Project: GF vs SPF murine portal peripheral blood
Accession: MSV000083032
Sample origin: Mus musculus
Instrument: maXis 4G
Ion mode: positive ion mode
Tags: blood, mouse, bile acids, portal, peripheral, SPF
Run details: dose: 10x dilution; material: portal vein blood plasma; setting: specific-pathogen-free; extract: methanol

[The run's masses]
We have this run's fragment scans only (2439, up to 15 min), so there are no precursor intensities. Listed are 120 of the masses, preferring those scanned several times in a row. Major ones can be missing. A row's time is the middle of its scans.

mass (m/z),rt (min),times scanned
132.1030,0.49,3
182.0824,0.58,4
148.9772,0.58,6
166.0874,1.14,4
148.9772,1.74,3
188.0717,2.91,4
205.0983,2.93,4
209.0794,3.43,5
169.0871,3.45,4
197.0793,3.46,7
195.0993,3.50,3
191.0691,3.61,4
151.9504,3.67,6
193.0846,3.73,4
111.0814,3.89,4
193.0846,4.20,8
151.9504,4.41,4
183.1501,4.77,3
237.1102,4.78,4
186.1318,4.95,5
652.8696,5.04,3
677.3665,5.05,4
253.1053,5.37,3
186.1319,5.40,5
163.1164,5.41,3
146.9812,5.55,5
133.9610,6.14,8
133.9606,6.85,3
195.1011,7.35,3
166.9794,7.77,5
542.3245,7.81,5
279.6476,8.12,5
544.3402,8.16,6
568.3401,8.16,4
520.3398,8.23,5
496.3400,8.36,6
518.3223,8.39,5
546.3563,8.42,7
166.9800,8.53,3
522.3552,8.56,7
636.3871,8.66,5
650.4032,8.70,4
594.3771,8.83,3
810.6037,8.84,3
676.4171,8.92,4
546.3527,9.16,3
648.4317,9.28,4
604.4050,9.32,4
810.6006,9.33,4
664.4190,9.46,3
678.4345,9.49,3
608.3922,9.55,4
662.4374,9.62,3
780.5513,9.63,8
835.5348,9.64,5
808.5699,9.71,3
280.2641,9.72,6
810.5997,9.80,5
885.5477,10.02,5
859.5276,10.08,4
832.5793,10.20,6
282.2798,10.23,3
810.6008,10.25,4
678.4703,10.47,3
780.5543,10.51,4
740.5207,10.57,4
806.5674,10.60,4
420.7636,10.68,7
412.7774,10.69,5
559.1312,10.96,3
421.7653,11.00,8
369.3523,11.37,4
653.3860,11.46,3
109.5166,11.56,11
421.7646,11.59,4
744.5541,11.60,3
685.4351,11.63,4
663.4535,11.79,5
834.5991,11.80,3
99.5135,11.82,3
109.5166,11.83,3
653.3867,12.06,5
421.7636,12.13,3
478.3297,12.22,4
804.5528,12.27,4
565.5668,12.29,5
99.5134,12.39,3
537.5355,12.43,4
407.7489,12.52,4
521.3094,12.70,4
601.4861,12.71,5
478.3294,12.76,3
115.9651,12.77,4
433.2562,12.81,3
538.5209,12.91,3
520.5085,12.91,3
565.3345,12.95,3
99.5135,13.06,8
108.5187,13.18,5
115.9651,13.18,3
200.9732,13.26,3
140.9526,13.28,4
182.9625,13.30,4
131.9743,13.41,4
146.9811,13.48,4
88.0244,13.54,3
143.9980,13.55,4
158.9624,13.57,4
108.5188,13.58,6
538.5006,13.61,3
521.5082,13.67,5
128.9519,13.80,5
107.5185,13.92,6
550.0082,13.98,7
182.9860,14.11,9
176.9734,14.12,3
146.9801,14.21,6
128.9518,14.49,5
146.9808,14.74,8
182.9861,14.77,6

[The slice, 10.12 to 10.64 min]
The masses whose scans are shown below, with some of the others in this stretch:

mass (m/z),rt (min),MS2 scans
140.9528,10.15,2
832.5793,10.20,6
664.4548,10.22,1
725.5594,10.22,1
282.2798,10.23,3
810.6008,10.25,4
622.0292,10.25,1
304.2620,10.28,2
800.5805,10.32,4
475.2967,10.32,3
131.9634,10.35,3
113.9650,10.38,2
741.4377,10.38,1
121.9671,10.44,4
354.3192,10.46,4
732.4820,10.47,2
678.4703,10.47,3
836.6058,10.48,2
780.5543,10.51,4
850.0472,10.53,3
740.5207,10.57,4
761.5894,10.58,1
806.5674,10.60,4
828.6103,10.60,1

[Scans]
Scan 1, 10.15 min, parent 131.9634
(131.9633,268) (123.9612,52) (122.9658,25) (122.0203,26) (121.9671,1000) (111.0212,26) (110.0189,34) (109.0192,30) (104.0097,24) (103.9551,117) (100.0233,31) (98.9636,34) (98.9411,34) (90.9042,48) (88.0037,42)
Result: Likely inorganic or metal-containing ion.

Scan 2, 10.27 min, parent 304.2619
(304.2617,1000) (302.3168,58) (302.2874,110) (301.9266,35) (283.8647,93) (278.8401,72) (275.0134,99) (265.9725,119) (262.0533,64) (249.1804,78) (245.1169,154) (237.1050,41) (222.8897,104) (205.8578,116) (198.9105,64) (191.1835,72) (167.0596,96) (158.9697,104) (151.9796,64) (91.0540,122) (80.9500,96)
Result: Best ion formula, uncertain: C18H35NNaO+. Another ion of the same compound would help confirm this.

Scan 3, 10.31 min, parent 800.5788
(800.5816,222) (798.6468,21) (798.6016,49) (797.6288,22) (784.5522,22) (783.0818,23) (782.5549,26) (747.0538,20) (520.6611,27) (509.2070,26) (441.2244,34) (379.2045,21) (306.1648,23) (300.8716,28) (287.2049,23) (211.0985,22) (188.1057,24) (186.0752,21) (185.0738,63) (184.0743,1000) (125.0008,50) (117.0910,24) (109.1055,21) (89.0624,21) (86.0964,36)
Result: Probably PC 36:3;O, C44H82NO9P, as [M+H]+.
Peaks: m/z 125.0008 C2H6O4P+; m/z 184.0743 C5H15NO4P+; m/z 800.5816 precursor

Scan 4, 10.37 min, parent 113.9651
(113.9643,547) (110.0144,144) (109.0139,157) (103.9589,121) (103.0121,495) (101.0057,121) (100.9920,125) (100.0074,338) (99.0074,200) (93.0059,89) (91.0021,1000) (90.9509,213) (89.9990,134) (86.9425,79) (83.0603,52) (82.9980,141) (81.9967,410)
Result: No confident match or formula.

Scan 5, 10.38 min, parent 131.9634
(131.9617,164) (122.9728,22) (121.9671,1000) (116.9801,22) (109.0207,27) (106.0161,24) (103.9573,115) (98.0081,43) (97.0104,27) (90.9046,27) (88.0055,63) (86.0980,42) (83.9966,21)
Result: Likely inorganic or metal-containing ion.

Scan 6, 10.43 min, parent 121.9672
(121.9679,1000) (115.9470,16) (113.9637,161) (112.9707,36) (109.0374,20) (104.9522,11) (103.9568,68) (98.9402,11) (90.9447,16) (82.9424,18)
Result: Likely inorganic or metal-containing ion. This scan alone may not settle the call.

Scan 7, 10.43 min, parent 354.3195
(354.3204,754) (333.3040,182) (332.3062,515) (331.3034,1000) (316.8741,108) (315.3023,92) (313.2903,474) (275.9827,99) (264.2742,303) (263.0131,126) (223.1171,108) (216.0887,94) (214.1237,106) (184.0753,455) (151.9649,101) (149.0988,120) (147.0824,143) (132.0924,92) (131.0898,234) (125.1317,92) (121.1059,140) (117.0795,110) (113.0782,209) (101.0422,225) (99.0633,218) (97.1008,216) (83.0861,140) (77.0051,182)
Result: Not annotated.

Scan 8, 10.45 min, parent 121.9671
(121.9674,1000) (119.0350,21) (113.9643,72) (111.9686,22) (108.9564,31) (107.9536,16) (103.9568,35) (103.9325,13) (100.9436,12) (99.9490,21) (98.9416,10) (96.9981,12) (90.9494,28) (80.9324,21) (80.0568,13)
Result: Likely inorganic or metal-containing ion.

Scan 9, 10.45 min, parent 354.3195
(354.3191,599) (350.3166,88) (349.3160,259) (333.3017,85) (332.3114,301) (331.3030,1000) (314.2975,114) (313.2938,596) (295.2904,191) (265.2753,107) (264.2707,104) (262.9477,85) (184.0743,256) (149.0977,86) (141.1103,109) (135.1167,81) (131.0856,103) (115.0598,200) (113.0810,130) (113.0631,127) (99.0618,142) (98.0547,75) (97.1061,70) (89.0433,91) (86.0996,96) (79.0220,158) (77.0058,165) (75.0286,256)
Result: Unassigned.

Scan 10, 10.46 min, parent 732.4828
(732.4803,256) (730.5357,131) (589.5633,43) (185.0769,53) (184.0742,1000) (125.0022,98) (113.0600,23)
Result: Likely formula C38H70NO10P ([M+H]+, ion C38H71NO10P+). This scan alone may not settle the call.
Peaks: m/z 184.0742 C5H15NO4P+; m/z 732.4803 precursor

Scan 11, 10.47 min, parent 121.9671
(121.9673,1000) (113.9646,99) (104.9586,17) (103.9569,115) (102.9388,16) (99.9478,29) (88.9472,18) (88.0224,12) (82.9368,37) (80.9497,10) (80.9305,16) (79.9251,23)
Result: Likely inorganic or metal-containing ion.

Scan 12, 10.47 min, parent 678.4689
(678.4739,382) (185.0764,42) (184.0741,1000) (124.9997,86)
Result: The ion is C35H69NO9P+.
Peaks: m/z 124.9997 C2H6O4P+; m/z 184.0741 C5H15NO4P+; m/z 678.4739 precursor

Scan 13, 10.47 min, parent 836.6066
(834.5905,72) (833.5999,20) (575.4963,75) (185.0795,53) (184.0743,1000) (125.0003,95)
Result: Best ion formula, uncertain: C48H85NO8P+. What was isolated is the M+2 isotope of that ion.

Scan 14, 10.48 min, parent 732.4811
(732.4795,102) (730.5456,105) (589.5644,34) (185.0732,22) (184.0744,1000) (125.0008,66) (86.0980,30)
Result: Likely formula C38H70NO10P ([M+H]+, ion C38H71NO10P+). This scan alone may not settle the call.
Peaks: m/z 125.0008 C2H6O4P+; m/z 184.0744 C5H15NO4P+; m/z 732.4795 precursor

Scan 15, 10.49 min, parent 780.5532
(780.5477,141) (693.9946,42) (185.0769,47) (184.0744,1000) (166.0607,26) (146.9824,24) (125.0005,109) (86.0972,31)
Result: Likely formula C44H78NO8P ([M+H]+, ion C44H79NO8P+). Class: Glycerophospholipids.
Peaks: m/z 125.0005 C2H6O4P+; m/z 184.0744 C5H15NO4P+

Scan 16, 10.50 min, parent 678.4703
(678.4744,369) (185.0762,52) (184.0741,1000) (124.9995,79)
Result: Likely formula C35H68NO9P ([M+H]+, ion C35H69NO9P+).
Peaks: m/z 124.9995 C2H6O4P+; m/z 184.0741 C5H15NO4P+; m/z 678.4744 precursor

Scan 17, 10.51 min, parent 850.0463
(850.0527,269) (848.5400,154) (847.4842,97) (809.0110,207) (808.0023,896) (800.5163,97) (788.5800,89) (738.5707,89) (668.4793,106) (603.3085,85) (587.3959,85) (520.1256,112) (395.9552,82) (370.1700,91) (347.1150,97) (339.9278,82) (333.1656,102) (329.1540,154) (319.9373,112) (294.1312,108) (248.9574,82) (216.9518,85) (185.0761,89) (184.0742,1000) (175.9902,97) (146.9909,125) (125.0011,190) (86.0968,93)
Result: Neutral losses: C3H6 to 808.0023.

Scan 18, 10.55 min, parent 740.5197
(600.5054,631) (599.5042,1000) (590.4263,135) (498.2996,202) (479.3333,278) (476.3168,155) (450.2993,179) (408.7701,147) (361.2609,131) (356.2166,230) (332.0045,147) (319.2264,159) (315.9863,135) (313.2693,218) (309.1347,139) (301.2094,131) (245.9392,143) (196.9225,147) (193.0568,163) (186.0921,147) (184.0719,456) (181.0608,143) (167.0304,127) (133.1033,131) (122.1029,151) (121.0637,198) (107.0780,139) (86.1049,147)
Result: Best ion formula, uncertain: C41H75NO8P+.

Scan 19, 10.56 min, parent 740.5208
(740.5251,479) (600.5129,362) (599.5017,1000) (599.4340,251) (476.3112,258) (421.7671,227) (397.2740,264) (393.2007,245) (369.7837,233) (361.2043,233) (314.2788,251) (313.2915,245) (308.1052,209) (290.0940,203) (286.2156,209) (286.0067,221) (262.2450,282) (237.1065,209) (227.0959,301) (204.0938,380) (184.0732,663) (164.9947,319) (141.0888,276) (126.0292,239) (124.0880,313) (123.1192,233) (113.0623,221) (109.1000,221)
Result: Best ion formula, uncertain: C41H75NO8P+.
Peaks: m/z 164.9947 C4H6O5P+; m/z 184.0732 C5H15NO4P+; m/z 227.0959 C14H13NO2+•; m/z 290.0940 C15H17NO3P+; m/z 308.1052 C15H19NO4P+; m/z 313.2915 C23H37+; m/z 361.2043 C21H29O5+; m/z 599.4340 C33H62NO6P+•; m/z 600.5129 C35H71NO4P+; m/z 740.5251 precursor

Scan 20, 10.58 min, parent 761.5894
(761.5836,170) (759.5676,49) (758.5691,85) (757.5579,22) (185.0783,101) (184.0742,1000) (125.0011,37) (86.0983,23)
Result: Probably PC 34:1, C42H82NO8P, as [M+H]+. What was isolated is the M+1 isotope of that ion.

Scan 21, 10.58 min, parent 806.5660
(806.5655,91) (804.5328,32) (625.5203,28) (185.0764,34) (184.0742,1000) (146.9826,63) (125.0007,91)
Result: Likely formula C46H80NO8P ([M+H]+, ion C46H81NO8P+). Class: Glycerophospholipids.
Peaks: m/z 125.0007 C2H6O4P+; m/z 184.0742 C5H15NO4P+; m/z 806.5655 precursor

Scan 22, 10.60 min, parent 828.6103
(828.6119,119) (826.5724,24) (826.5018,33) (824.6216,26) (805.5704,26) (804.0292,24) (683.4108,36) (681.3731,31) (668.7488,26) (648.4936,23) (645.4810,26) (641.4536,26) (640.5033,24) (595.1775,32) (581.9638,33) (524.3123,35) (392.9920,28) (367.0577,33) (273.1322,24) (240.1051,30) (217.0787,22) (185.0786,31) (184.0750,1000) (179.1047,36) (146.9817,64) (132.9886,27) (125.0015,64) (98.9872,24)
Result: Probably PC 38:3;O, C46H86NO9P, as [M+H]+.
Peaks: m/z 184.0750 C5H15NO4P+; m/z 828.6119 precursor

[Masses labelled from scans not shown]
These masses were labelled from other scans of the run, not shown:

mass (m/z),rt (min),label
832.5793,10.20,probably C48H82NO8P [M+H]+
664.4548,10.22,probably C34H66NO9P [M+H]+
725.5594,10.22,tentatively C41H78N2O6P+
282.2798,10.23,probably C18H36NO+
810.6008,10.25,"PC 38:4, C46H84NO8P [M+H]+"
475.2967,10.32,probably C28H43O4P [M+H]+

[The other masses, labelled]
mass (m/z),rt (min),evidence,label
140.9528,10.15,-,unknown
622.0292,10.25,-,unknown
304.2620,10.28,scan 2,tentatively C18H35NNaO+
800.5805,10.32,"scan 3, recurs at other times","likely PC 36:3;O, C44H82NO9P [M+H]+ (perhaps background, or a peak's tail)"
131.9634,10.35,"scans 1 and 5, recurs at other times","probably an inorganic or metal-containing ion (perhaps background, or a peak's tail)"
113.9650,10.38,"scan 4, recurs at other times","unknown (perhaps background, or a peak's tail)"
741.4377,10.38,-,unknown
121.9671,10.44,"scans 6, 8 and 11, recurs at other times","probably an inorganic or metal-containing ion (perhaps background, or a peak's tail)"
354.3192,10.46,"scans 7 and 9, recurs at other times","unknown (perhaps background, or a peak's tail)"
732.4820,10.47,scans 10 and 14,probably C38H70NO10P [M+H]+
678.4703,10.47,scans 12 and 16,probably C35H68NO9P [M+H]+
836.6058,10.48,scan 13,perhaps an isotope peak of C48H85NO8P+
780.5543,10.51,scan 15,probably C44H78NO8P [M+H]+
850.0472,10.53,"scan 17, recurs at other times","unknown (perhaps background, or a peak's tail)"
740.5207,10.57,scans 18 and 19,tentatively C41H75NO8P+
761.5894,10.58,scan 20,perhaps an isotope peak of C42H83NO8P+
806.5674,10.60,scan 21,probably C46H80NO8P [M+H]+
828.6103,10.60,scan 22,"likely PC 38:3;O, C46H86NO9P [M+H]+"